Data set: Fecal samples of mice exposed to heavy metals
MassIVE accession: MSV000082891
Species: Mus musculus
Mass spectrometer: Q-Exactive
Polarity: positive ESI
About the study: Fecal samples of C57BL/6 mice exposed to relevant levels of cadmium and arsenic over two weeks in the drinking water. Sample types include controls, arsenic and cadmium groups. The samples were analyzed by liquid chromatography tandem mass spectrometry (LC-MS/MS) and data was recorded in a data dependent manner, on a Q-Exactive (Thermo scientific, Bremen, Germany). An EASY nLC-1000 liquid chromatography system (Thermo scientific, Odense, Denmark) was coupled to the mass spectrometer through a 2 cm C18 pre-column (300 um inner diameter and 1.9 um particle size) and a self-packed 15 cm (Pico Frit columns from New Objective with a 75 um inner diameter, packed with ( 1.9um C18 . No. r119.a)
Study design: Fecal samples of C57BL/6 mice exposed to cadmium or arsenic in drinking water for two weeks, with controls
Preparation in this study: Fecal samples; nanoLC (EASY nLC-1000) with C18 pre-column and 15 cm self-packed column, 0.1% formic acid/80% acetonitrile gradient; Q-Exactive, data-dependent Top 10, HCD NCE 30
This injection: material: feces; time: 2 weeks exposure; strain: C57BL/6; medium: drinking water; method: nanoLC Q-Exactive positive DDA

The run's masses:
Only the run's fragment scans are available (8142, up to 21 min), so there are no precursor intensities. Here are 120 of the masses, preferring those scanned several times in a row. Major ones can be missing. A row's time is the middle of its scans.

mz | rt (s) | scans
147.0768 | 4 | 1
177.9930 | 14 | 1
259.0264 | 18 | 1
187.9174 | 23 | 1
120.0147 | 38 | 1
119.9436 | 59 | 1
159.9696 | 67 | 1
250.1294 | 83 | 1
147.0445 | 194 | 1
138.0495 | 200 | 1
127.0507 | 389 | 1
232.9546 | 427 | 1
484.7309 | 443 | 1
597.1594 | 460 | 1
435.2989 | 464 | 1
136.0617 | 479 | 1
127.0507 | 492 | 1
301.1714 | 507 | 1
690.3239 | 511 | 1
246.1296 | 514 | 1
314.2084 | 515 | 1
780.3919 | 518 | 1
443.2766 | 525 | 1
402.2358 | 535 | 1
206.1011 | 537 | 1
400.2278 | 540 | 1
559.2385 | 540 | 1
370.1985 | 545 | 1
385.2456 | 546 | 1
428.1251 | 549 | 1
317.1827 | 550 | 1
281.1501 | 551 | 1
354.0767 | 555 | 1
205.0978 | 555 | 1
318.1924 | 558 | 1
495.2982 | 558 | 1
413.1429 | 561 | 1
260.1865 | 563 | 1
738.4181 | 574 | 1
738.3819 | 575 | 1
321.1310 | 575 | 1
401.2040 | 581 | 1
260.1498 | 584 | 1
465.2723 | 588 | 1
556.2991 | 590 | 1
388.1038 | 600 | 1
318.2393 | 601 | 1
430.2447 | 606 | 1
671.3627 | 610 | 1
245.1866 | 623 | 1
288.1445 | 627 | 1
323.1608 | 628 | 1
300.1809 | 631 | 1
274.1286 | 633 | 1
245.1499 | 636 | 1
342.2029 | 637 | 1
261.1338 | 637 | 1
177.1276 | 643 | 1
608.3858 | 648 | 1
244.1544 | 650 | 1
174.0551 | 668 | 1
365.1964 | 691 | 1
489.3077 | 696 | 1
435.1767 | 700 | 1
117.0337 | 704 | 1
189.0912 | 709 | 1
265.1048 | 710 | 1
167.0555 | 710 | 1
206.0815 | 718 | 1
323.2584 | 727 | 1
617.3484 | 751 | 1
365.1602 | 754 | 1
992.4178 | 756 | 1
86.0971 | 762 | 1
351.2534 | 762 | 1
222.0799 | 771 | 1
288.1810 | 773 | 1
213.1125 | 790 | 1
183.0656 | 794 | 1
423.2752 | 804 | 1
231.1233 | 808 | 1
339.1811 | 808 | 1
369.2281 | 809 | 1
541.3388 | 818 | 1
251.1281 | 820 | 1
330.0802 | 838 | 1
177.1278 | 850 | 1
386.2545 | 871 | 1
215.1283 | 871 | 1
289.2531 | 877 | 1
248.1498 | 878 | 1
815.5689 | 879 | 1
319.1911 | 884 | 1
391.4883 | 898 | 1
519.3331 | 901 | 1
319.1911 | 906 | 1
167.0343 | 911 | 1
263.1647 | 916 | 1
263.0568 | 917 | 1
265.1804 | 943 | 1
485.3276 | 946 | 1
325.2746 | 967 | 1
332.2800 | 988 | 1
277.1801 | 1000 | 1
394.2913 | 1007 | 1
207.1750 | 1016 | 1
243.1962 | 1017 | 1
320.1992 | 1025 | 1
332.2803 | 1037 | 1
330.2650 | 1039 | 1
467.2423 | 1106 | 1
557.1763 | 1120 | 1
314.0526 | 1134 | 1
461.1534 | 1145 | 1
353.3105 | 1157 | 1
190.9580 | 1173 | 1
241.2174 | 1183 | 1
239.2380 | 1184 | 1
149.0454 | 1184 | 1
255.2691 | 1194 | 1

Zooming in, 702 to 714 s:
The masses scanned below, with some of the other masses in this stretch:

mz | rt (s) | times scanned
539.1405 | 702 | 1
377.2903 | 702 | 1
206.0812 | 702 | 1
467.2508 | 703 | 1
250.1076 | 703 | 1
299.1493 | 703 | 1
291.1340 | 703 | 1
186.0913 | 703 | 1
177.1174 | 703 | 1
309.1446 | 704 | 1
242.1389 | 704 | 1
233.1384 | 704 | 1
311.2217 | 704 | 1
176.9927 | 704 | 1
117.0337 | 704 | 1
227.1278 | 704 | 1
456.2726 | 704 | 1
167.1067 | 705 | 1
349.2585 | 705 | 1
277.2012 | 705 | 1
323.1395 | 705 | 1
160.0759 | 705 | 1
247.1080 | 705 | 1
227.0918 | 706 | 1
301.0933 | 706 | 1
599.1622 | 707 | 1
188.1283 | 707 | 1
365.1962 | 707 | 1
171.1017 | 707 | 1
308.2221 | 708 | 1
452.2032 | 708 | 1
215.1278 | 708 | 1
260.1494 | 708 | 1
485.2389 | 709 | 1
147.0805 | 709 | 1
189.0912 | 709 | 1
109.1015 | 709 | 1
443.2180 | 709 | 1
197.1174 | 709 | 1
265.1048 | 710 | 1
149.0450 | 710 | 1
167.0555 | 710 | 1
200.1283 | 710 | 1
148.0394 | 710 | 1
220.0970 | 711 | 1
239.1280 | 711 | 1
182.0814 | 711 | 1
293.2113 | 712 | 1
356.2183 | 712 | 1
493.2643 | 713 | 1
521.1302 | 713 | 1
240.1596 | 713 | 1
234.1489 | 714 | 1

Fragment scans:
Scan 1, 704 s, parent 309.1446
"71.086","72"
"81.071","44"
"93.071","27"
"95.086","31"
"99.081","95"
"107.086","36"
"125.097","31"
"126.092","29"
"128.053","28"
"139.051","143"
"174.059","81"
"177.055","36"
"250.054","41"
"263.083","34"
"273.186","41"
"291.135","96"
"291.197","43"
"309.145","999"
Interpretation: Mass differences fit H2O to 291.135. Tentative formulas, best first: C15H21N2O5+, score 0.52. The first would be C15H20N2O5 as [M+H]+. Assuming C15H21N2O5+: peaks explained: 291.135 C15H19N2O4+, 177.055 C10H9O3+, 139.051 C6H7N2O2+, 126.092 C7H12NO+, 125.097 C8H13O+, 107.086 C8H11+, 99.081 C6H11O+, 95.086 C7H11+, 93.071 C7H9+, 81.071 C6H9+, 71.086 C5H11+.

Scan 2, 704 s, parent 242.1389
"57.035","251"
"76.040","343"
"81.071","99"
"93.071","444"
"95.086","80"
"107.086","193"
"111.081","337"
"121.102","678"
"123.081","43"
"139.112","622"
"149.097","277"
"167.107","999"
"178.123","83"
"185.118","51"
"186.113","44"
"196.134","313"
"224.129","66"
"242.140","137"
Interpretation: Ion formula C12H20NO4+; adduct and structure open. Class: Carboxylic acids and derivatives.
Fragment ions: 242.140 C12H20NO4+ precursor | 224.129 C12H18NO3+ loss of H2O | 196.134 C11H18NO2+ loss of CH2O2 | 186.113 C9H16NO3+ loss of C3H4O | 185.118 C10H17O3+ loss of C2H3NO | 178.123 C11H16NO+ loss of CH2O2 + H2O | 167.107 C10H15O2+ loss of C2H5NO2 | 149.097 C10H13O+ loss of C2H7NO3 | 139.112 C9H15O+ loss of C3H5NO3 | 123.081 C8H11O+ loss of C4H9NO3 | 121.102 C9H13+ loss of C3H7NO4 | 111.081 C7H11O+ loss of C5H9NO3 | 107.086 C8H11+ loss of C4H9NO4 | 95.086 C7H11+ loss of C5H9NO4 | 93.071 C7H9+ loss of C5H11NO4 | 81.071 C6H9+ loss of C6H11NO4 | 76.040 C2H6NO2+ loss of C10H14O2 | 57.035 C3H5O+ loss of C9H15NO3

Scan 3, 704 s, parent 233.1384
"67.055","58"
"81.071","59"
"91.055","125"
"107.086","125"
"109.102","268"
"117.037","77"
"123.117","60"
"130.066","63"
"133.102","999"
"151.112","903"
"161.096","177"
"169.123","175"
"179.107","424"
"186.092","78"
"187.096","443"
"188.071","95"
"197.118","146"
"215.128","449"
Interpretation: [M+H]+ of C11H20O5; a weak lead is 3-hydroxyundecanedioic acid, O=C(O)CCCCCCCC(O)CC(=O)O or something close to it.
Fragment ions: 215.128 C11H19O4+ loss of H2O | 197.118 C11H17O3+ loss of 2 H2O | 179.107 C11H15O2+ loss of 3 H2O | 169.123 C10H17O2+ loss of CH2O2 + H2O | 161.096 C11H13O+ | 151.112 C10H15O+ | 133.102 C10H13+ | 123.117 C9H15+ loss of C2H6O5 | 109.102 C8H13+ loss of C3H8O5 | 107.086 C8H11+ | 91.055 C7H7+ | 81.071 C6H9+ loss of C5H12O5 | 67.055 C5H7+ loss of C6H14O5
Ranked candidates for C11H20O5 [M+H]+: 3-hydroxyundecanedioic acid, O=C(O)CCCCCCCC(O)CC(=O)O, p=0.22 | none of these, p=0.78

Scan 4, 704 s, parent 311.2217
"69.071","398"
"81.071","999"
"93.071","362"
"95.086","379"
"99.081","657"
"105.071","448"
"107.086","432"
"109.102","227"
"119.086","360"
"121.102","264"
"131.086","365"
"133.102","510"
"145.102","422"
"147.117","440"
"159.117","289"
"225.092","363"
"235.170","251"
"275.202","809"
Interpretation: Ion formula C18H31O4+; adduct and structure open. Class: Fatty Acyls.
Fragment ions: 275.202 C18H27O2+ loss of 2 H2O | 235.170 C15H23O2+ loss of C3H8O2 | 159.117 C12H15+ | 147.117 C11H15+ loss of C7H16O4 | 145.102 C11H13+ | 133.102 C10H13+ loss of C8H18O4 | 131.086 C10H11+ | 121.102 C9H13+ loss of C9H18O4 | 119.086 C9H11+ loss of C9H20O4 | 109.102 C8H13+ | 107.086 C8H11+ | 105.071 C8H9+ | 99.081 C6H11O+ | 95.086 C7H11+ | 93.071 C7H9+ | 81.071 C6H9+ | 69.071 C5H9+

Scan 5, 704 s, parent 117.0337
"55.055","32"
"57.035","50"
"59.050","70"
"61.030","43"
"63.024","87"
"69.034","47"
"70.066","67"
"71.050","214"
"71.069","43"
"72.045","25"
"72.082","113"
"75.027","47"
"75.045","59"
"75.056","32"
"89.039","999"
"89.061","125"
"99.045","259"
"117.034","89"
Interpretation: Ion formula probably C8H5O+.
Fragment ions: 117.034 C8H5O+ precursor | 89.039 C7H5+ loss of CO | 63.024 C5H3+ loss of C3H2O

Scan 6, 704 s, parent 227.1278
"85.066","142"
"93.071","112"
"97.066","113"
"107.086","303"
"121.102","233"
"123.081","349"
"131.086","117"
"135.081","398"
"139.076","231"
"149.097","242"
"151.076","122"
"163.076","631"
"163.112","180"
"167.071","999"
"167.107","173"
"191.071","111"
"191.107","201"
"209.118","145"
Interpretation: Ion formula C12H19O4+; adduct and structure open.
Fragment ions: 209.118 C12H17O3+ loss of H2O | 191.107 C12H15O2+ loss of 2 H2O | 167.107 C10H15O2+ loss of C2H4O2 | 167.071 C9H11O3+ loss of C3H8O | 163.112 C11H15O+ loss of CH2O2 + H2O | 163.076 C10H11O2+ | 151.076 C9H11O2+ loss of C3H8O2 | 149.097 C10H13O+ loss of C2H6O3 | 139.076 C8H11O2+ loss of C4H8O2 | 135.081 C9H11O+ loss of C3H8O3 | 131.086 C10H11+ | 123.081 C8H11O+ loss of C4H8O3 | 121.102 C9H13+ loss of C3H6O4 | 107.086 C8H11+ loss of C4H8O4 | 97.066 C6H9O+ loss of C6H10O3 | 93.071 C7H9+ loss of C5H10O4 | 85.066 C5H9O+ loss of C7H10O3

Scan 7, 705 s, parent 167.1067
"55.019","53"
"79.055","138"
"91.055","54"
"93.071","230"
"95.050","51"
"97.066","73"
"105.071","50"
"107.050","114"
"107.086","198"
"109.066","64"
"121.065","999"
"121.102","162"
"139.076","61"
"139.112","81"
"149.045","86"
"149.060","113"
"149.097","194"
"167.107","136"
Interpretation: Ion formula C10H15O2+; adduct and structure open.
Fragment ions: 167.107 C10H15O2+ precursor | 149.097 C10H13O+ loss of H2O | 139.112 C9H15O+ loss of CO | 139.076 C8H11O2+ loss of C2H4 | 121.102 C9H13+ loss of CH2O2 | 121.065 C8H9O+ loss of C2H6O | 109.066 C7H9O+ loss of C3H6O | 107.086 C8H11+ loss of C2H4O2 | 107.050 C7H7O+ loss of C3H8O | 105.071 C8H9+ loss of C2H6O2 | 97.066 C6H9O+ loss of C4H6O | 95.050 C6H7O+ loss of C4H8O | 93.071 C7H9+ loss of C3H6O2 | 91.055 C7H7+ loss of C3H8O2 | 79.055 C6H7+ loss of C4H8O2 | 55.019 C3H3O+ loss of C7H12O

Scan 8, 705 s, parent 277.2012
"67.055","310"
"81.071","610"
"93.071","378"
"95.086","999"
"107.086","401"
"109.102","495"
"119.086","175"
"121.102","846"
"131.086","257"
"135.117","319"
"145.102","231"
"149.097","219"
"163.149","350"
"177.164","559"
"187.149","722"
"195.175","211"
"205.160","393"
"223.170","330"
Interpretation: C14H29O5+; most likely C14H28O5 as [M+H]+. No structure assigned.
Fragment ions: 223.170 C14H23O2+ loss of 3 H2O | 205.160 C14H21O+ | 195.175 C13H23O+ | 187.149 C14H19+ | 177.164 C13H21+ | 163.149 C12H19+ | 149.097 C10H13O+ | 145.102 C11H13+ | 135.117 C10H15+ | 131.086 C10H11+ | 121.102 C9H13+ | 119.086 C9H11+ | 109.102 C8H13+ | 107.086 C8H11+ | 95.086 C7H11+ | 93.071 C7H9+ | 81.071 C6H9+ | 67.055 C5H7+

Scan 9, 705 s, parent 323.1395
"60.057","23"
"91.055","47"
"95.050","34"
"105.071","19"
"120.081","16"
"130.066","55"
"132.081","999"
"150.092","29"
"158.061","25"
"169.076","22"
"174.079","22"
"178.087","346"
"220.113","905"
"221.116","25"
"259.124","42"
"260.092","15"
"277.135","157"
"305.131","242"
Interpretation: C19H19N2O3+; most likely C19H18N2O3 as [M+H]+. No structure assigned.
Fragment ions: 305.131 C19H17N2O2+ loss of H2O | 277.135 C18H17N2O+ loss of CH2O2 | 259.124 C18H15N2+ loss of CH2O2 + H2O | 220.113 C16H14N+ loss of C3H5NO3 | 178.087 C10H12NO2+ loss of C9H7NO | 132.081 C9H10N+ loss of C10H9NO3 | 130.066 C9H8N+ loss of C10H11NO3 | 91.055 C7H7+
Ranked candidates for C19H18N2O3 [M+H]+: O=C(CNC(Cc1ccccc1)C(=O)O)c1c[nH]c2ccccc12 (in silico), p=0.19 | none of these, p=0.81

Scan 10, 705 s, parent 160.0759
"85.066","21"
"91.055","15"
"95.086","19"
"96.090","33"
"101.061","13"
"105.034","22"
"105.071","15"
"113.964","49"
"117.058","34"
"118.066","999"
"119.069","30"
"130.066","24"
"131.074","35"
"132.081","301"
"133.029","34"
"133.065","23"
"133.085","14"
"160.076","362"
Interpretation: Ion formula C10H10NO+; adduct and structure open. Possibly formed in the source.
Fragment ions: 160.076 C10H10NO+ precursor | 132.081 C9H10N+ loss of CO | 118.066 C8H8N+ loss of C2H2O

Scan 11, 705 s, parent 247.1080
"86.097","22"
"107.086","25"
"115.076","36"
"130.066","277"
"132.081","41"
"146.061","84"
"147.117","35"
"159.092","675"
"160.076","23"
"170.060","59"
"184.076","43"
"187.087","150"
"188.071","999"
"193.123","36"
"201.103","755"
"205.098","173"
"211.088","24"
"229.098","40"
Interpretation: C13H14N2O3, seen as [M+H]+. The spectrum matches N-Acetyltryptophan, CC(=O)NC(Cc1c[nH]c2ccccc12)C(=O)O (MSI level 2). No standard was run, so an isomer is possible. Class: Carboxylic acids and derivatives.
Fragment ions: 229.098 C13H13N2O2+ loss of H2O | 211.088 C13H11N2O+ loss of 2 H2O | 205.098 C11H13N2O2+ loss of C2H2O | 201.103 C12H13N2O+ loss of CH2O2 | 188.071 C11H10NO2+ from *C(Cc1c[nH]c2ccccc12)C(=O)O | 187.087 C11H11N2O+ loss of C2H4O2 | 184.076 C12H10NO+ loss of CH5NO2 | 170.060 C11H8NO+ loss of C2H7NO2 | 160.076 C10H10NO+ loss of C3H5NO2 | 159.092 C10H11N2+ tryptophan immonium | 146.061 C9H8NO+ loss of C4H7NO2 | 132.081 C9H10N+ from *Cc1c[nH]c2ccccc12 | 130.066 C9H8N+ indolylmethyl (quinolinium)

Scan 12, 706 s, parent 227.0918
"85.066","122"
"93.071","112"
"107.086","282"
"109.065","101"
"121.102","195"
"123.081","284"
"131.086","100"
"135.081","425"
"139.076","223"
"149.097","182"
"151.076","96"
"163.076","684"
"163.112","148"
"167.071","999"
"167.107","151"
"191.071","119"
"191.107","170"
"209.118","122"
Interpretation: C11H15O5+; most likely C11H14O5 as [M+H]+. No structure assigned.
Fragment ions: 191.071 C11H11O3+ loss of 2 H2O | 167.071 C9H11O3+ loss of C2H4O2 | 163.076 C10H11O2+ loss of CH2O2 + H2O | 151.076 C9H11O2+ loss of C2H4O3 | 149.097 C10H13O+ loss of CH2O4 | 139.076 C8H11O2+ loss of C3H4O3 | 135.081 C9H11O+ loss of C2H4O4 | 131.086 C10H11+ loss of CH4O5 | 123.081 C8H11O+ loss of C3H4O4 | 121.102 C9H13+ loss of C2H2O5 | 109.065 C7H9O+ loss of C4H6O4 | 107.086 C8H11+ loss of C3H4O5 | 93.071 C7H9+ loss of C4H6O5 | 85.066 C5H9O+ loss of C6H6O4
Ranked candidates for C11H14O5 [M+H]+: O=C1CC2CCCC3CC4OOC23C(O1)O4, p=0.28 | 3-(3-methylfuran-2,5-diyl)-dipropionic acid, Cc1cc(CCC(=O)O)oc1CCC(=O)O, p=0.04 | none of these, p=0.68

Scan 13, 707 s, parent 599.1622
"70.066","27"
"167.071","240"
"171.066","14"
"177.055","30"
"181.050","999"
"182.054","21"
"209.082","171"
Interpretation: Ion formula probably C26H31O16+.
Fragment ions: 209.082 C11H13O4+ | 181.050 C9H9O4+ | 167.071 C9H11O3+

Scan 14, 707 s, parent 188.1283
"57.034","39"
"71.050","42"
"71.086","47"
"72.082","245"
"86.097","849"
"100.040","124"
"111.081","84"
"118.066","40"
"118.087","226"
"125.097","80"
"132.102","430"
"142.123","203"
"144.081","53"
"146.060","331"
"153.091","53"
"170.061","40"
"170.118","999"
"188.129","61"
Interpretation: C9H18NO3+; most likely C9H17NO3 as [M+H]+. No structure assigned. A better scan would help confirm this.
Fragment ions: 188.129 C9H18NO3+ precursor | 170.118 C9H16NO2+ loss of H2O | 153.091 C9H13O2+ loss of H2O + NH3 | 142.123 C8H16NO+ loss of CH2O2 | 132.102 C6H14NO2+ loss of C3H4O | 125.097 C8H13O+ loss of CH5NO2 | 118.087 C5H12NO2+ loss of C4H6O | 118.066 C8H8N+ | 111.081 C7H11O+ loss of C2H7NO2 | 100.040 C4H6NO2+ loss of C5H12O | 86.097 C5H12N+ loss of C4H6O3 | 72.082 C4H10N+ loss of C5H8O3 | 71.086 C5H11+ loss of C4H7NO3 | 71.050 C4H7O+ loss of C5H11NO2
Ranked candidates for C9H17NO3 [M+H]+: 4-oxo-4-(pentylamino)butanoic acid, CCCCCNC(=O)CCC(=O)O, p=0.37 | none of these, p=0.63

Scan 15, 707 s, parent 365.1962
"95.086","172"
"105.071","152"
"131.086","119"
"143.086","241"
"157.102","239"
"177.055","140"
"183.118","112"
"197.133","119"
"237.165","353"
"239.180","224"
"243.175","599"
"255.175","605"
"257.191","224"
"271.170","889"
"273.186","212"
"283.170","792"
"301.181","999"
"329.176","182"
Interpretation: C20H29O6+; most likely C20H28O6 as [M+H]+. No structure assigned.
Fragment ions: 329.176 C20H25O4+ loss of 2 H2O | 301.181 C19H25O3+ loss of CH2O2 + H2O | 283.170 C19H23O2+ | 273.186 C18H25O2+ loss of C2H4O4 | 271.170 C18H23O2+ loss of C2H6O4 | 257.191 C18H25O+ loss of C2H4O5 | 255.175 C18H23O+ loss of C2H6O5 | 243.175 C17H23O+ loss of C3H6O5 | 239.180 C18H23+ loss of C2H6O6 | 237.165 C18H21+ | 197.133 C15H17+ loss of C5H12O6 | 183.118 C14H15+ loss of C6H14O6 | 177.055 C10H9O3+ loss of C10H20O3 | 157.102 C12H13+ | 143.086 C11H11+ | 131.086 C10H11+ | 105.071 C8H9+ | 95.086 C7H11+
Ranked candidates for C20H28O6 [M+H]+: gibberellin A44 diacid, C=C1CC23CC1(O)CCC2C1(CO)CCCC(C)(C(=O)O)C1C3C(=O)O, p=0.14 | none of these, p=0.86

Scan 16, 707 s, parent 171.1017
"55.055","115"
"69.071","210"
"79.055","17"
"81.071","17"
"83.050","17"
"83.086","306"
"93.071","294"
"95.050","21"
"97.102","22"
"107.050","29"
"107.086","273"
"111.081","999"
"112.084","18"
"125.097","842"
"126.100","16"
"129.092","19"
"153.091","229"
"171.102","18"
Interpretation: Ion formula C9H15O3+; adduct and structure open.
Fragment ions: 171.102 C9H15O3+ precursor | 153.091 C9H13O2+ loss of H2O | 125.097 C8H13O+ loss of CH2O2 | 111.081 C7H11O+ loss of C2H4O2 | 107.086 C8H11+ loss of CH2O2 + H2O | 93.071 C7H9+ loss of C2H6O3 | 83.086 C6H11+ loss of C3H4O3 | 69.071 C5H9+ loss of C4H6O3 | 55.055 C4H7+ loss of C5H8O3

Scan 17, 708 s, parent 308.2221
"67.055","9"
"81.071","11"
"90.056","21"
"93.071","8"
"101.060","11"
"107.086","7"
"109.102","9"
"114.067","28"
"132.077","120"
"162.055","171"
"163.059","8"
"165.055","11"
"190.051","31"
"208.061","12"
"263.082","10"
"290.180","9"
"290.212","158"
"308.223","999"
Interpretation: Ion formula probably C18H30NO3+.
Fragment ions: 308.223 C18H30NO3+ precursor | 290.212 C18H28NO2+ loss of H2O | 165.055 C9H9O3+ loss of C9H21N | 162.055 C9H8NO2+ | 109.102 C8H13+ loss of C10H17NO3 | 107.086 C8H11+ | 101.060 C5H9O2+ | 93.071 C7H9+ | 90.056 C3H8NO2+ | 81.071 C6H9+ | 67.055 C5H7+

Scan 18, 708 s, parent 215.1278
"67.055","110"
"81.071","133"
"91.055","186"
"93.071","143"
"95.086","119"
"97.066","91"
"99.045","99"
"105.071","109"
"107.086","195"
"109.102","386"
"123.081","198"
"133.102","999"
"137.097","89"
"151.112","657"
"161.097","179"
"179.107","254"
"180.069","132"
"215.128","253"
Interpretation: Appears at about the same time as scan 3, and together they fit one molecule, C11H20O5, as [M+H]+ there and [M+H-H2O]+ here. From this scan alone: Tentatively the lipid FA 11:2;O2 (C11H18O4, [M+H]+).
Fragment ions: 215.128 C11H19O4+ precursor | 179.107 C11H15O2+ loss of 2 H2O | 161.097 C11H13O+ loss of 3 H2O | 151.112 C10H15O+ loss of CH2O2 + H2O | 137.097 C9H13O+ loss of C2H6O3 | 133.102 C10H13+ | 123.081 C8H11O+ loss of C3H8O3 | 109.102 C8H13+ loss of C3H6O4 | 107.086 C8H11+ loss of C3H8O4 | 105.071 C8H9+ | 99.045 C5H7O2+ loss of C6H12O2 | 97.066 C6H9O+ loss of C5H10O3 | 95.086 C7H11+ loss of C4H8O4 | 93.071 C7H9+ loss of C4H10O4 | 91.055 C7H7+ | 81.071 C6H9+ loss of C5H10O4 | 67.055 C5H7+ loss of C6H12O4

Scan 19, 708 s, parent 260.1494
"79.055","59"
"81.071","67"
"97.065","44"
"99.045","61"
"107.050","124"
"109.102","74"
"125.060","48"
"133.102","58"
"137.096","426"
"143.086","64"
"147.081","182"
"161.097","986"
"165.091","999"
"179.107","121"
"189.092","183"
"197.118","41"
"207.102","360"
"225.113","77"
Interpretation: C12H22NO5+; most likely C12H18O5 as [M+NH4]+. No structure assigned.
Fragment ions: 225.113 C12H17O4+ loss of H2O + NH3 | 207.102 C12H15O3+ loss of 2 H2O + NH3 | 197.118 C11H17O3+ loss of CH5NO2 | 189.092 C12H13O2+ | 179.107 C11H15O2+ | 165.091 C10H13O2+ | 161.097 C11H13O+ | 147.081 C10H11O+ | 143.086 C11H11+ | 137.096 C9H13O+ loss of C3H9NO4 | 133.102 C10H13+ | 125.060 C7H9O2+ loss of C5H13NO3 | 109.102 C8H13+ loss of C4H9NO5 | 107.050 C7H7O+ | 99.045 C5H7O2+ loss of C7H15NO3 | 97.065 C6H9O+ loss of C6H13NO4 | 81.071 C6H9+ loss of C6H13NO5 | 79.055 C6H7+ loss of C6H15NO5

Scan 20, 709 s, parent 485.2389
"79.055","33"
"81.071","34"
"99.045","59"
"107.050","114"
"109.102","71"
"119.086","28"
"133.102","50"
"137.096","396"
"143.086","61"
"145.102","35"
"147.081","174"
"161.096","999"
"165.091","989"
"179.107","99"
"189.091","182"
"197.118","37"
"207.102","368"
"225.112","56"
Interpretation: Appears at about the same time as scan 19, and the two masses fit one molecule, C12H18O5, as [M+NH4]+ there and [2M+H]+ here. So this ion is probably C24H37O10+.
Fragment ions: 225.112 C12H17O4+ | 207.102 C12H15O3+ | 189.091 C12H13O2+ | 179.107 C11H15O2+ | 165.091 C10H13O2+ | 161.096 C11H13O+ | 147.081 C10H11O+ | 143.086 C11H11+ | 137.096 C9H13O+ | 133.102 C10H13+ | 109.102 C8H13+ | 107.050 C7H7O+ | 99.045 C5H7O2+

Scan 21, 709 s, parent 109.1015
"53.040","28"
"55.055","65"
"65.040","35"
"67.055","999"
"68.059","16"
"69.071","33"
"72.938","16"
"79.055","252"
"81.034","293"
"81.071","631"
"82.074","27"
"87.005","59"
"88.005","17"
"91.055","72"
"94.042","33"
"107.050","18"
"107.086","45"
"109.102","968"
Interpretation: Ion formula C8H13+; adduct and structure open.
Fragment ions: 109.102 C8H13+ precursor | 81.071 C6H9+ loss of C2H4 | 79.055 C6H7+ loss of C2H6 | 67.055 C5H7+ loss of C3H6 | 55.055 C4H7+ loss of C4H6

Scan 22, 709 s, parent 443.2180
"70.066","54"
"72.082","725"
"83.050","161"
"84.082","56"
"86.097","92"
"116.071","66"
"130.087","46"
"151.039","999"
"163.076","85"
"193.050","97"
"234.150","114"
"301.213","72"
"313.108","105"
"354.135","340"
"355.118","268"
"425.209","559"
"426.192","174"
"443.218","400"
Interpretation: Ion formula probably C24H31N2O6+.
Fragment ions: 443.218 C24H31N2O6+ precursor | 426.192 C24H28NO6+ loss of NH3 | 425.209 C24H29N2O5+ loss of H2O | 355.118 C20H19O6+ loss of C4H12N2 | 354.135 C20H20NO5+ loss of C4H11NO | 313.108 C18H17O5+ loss of C6H14N2O | 234.150 C14H20NO2+ | 193.050 C10H9O4+ | 163.076 C10H11O2+ | 151.039 C8H7O3+ | 130.087 C6H12NO2+ | 116.071 C5H10NO2+ | 86.097 C5H12N+ | 84.082 C5H10N+ | 83.050 C5H7O+ | 72.082 C4H10N+ | 70.066 C4H8N+

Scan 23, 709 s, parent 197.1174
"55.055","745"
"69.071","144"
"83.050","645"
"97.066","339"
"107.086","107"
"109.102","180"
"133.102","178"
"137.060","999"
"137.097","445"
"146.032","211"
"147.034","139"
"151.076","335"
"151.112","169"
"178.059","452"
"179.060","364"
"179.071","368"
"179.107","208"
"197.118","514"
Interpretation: Ion formula probably C11H17O3+.
Fragment ions: 197.118 C11H17O3+ precursor | 179.107 C11H15O2+ loss of H2O | 151.112 C10H15O+ loss of CH2O2 | 151.076 C9H11O2+ loss of C2H6O | 137.097 C9H13O+ loss of C2H4O2 | 137.060 C8H9O2+ loss of C3H8O | 133.102 C10H13+ loss of CH2O2 + H2O | 109.102 C8H13+ loss of C3H4O3 | 107.086 C8H11+ loss of C3H6O3 | 97.066 C6H9O+ loss of C5H8O2 | 83.050 C5H7O+ loss of C6H10O2 | 69.071 C5H9+ loss of C6H8O3 | 55.055 C4H7+ loss of C7H10O3

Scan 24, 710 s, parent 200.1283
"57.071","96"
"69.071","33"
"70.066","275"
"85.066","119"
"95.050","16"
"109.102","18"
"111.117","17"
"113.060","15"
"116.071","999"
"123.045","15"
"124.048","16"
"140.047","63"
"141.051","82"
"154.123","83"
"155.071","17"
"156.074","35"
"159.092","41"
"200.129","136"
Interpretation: C10H18NO3+; most likely C10H17NO3 as [M+H]+. No structure assigned. Class: Carboxylic acids and derivatives.
Fragment ions: 200.129 C10H18NO3+ precursor | 154.123 C9H16NO+ loss of CH2O2 | 116.071 C5H10NO2+ loss of C5H8O | 85.066 C5H9O+ loss of C5H9NO2 | 70.066 C4H8N+ loss of C6H10O3 | 57.071 C4H9+ loss of C6H9NO3
Ranked candidates for C10H17NO3 [M+H]+: 1-(3-methylbutanoyl)pyrrolidine-2-carboxylic acid, CC(C)CC(=O)N1CCCC1C(=O)O, p=0.07 | 1-pentanoylpyrrolidine-2-carboxylic acid, CCCCC(=O)N1CCCC1C(=O)O (in silico), p=0.04 | none of these, p=0.89

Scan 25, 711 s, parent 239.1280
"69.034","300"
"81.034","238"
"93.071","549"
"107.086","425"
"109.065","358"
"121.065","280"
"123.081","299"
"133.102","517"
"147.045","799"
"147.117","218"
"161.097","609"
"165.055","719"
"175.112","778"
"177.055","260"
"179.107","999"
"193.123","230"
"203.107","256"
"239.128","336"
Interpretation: C13H19O4+; most likely C13H18O4 as [M+H]+. No structure assigned.
Fragment ions: 239.128 C13H19O4+ precursor | 203.107 C13H15O2+ loss of 2 H2O | 193.123 C12H17O2+ loss of CH2O2 | 179.107 C11H15O2+ loss of C2H4O2 | 177.055 C10H9O3+ | 175.112 C12H15O+ loss of CH2O2 + H2O | 165.055 C9H9O3+ loss of C4H10O | 161.097 C11H13O+ loss of C2H6O3 | 147.117 C11H15+ loss of C2H4O4 | 133.102 C10H13+ loss of C3H6O4 | 123.081 C8H11O+ loss of C5H8O3 | 121.065 C8H9O+ loss of C5H10O3 | 109.065 C7H9O+ loss of C6H10O3 | 107.086 C8H11+ loss of C5H8O4 | 93.071 C7H9+ loss of C6H10O4 | 81.034 C5H5O+ loss of C8H14O3 | 69.034 C4H5O+ loss of C9H14O3

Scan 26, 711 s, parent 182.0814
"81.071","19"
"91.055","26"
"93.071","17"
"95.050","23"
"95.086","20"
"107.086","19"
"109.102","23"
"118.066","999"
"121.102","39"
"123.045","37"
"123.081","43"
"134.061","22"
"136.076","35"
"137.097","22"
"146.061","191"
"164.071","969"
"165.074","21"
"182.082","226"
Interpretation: C9H12NO3+; most likely C9H11NO3 as [M+H]+. No structure assigned.
Fragment ions: 182.082 C9H12NO3+ precursor | 164.071 C9H10NO2+ loss of H2O | 146.061 C9H8NO+ loss of 2 H2O | 123.081 C8H11O+ loss of CHNO2 | 118.066 C8H8N+ loss of CH2O2 + H2O
Ranked candidates for C9H11NO3 [M+H]+: Threo-3-Phenylserine, NC(C(=O)O)C(O)c1ccccc1, p=0.13 | none of these, p=0.87

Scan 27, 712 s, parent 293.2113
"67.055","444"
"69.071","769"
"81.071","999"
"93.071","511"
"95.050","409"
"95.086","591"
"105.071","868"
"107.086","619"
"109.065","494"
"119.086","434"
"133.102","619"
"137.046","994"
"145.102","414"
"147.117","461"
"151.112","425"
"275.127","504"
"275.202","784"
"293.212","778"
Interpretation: Ion formula C18H29O3+; adduct and structure open. Class: Fatty Acyls.
Fragment ions: 293.212 C18H29O3+ precursor | 275.202 C18H27O2+ loss of H2O | 151.112 C10H15O+ loss of C8H14O2 | 147.117 C11H15+ loss of C7H14O3 | 145.102 C11H13+ loss of C7H16O3 | 133.102 C10H13+ loss of C8H16O3 | 119.086 C9H11+ loss of C9H18O3 | 109.065 C7H9O+ loss of C11H20O2 | 107.086 C8H11+ loss of C10H18O3 | 105.071 C8H9+ loss of C10H20O3 | 95.086 C7H11+ loss of C11H18O3 | 95.050 C6H7O+ loss of C12H22O2 | 93.071 C7H9+ | 81.071 C6H9+ | 69.071 C5H9+ | 67.055 C5H7+

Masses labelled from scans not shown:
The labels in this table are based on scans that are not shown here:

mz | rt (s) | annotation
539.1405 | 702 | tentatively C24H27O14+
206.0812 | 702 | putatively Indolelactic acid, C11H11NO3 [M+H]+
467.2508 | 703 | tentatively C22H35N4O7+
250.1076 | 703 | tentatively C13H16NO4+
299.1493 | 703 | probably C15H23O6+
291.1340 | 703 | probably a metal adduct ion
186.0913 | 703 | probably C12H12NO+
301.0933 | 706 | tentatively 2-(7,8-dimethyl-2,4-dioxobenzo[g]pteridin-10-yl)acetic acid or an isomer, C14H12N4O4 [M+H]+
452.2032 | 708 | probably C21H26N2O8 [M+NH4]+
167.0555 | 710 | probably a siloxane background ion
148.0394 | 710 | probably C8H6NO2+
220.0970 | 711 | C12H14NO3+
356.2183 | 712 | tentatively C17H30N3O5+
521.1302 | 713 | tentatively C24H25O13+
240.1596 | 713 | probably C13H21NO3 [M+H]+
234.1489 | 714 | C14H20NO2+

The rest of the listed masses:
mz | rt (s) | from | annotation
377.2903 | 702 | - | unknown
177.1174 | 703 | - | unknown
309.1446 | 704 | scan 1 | unknown
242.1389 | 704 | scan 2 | C12H20NO4+
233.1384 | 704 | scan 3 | tentatively 3-hydroxyundecanedioic acid or an isomer, C11H20O5 [M+H]+
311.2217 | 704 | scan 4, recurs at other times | C18H31O4+ (perhaps background, or a peak's tail)
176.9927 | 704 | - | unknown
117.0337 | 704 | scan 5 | tentatively C8H5O+
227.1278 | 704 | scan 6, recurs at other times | C12H19O4+ (perhaps background, or a peak's tail)
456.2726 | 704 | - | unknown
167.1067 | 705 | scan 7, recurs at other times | C10H15O2+ (perhaps background, or a peak's tail)
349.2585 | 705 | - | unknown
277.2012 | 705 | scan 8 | probably C14H28O5 [M+H]+
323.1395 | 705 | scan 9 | probably C19H18N2O3 [M+H]+
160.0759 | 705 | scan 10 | C10H10NO+
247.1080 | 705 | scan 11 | putatively N-Acetyltryptophan, C13H14N2O3 [M+H]+
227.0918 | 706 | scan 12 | probably C11H14O5 [M+H]+
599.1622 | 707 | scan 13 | tentatively C26H31O16+
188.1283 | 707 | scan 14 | probably C9H17NO3 [M+H]+
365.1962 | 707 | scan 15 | probably C20H28O6 [M+H]+
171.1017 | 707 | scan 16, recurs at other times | C9H15O3+ (perhaps background, or a peak's tail)
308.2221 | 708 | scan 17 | tentatively C18H30NO3+
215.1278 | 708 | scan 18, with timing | tentatively FA 11:2;O2, C11H18O4 [M+H]+, though it may just be [M+H-H2O]+ of the molecule that gives 233.1384 (tentatively 3-hydroxyundecanedioic acid or an isomer)
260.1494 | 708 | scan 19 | probably C12H18O5 [M+NH4]+
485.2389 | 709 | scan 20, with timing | probably [2M+H]+ of the molecule that gives 260.1494 (C12H18O5)
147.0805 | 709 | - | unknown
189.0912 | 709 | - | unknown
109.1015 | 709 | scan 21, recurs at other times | C8H13+ (perhaps background, or a peak's tail)
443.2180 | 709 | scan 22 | tentatively C24H31N2O6+
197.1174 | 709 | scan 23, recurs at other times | tentatively C11H17O3+ (perhaps background, or a peak's tail)
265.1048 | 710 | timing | probably [M+Na]+ of the molecule that gives 260.1494 (C12H18O5)
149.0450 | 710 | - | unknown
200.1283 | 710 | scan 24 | probably C10H17NO3 [M+H]+
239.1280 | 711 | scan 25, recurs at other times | probably C13H18O4 [M+H]+ (perhaps background, or a peak's tail)
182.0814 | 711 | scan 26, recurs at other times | probably C9H11NO3 [M+H]+ (perhaps background, or a peak's tail)
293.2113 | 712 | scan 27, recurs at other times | C18H29O3+ (perhaps background, or a peak's tail)
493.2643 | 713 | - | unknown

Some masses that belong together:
- At 708 s, 3 masses probably come from one molecule, C12H18O5: 260.1494 [M+NH4]+, 265.1048 [M+Na]+ and 485.2389 [2M+H]+.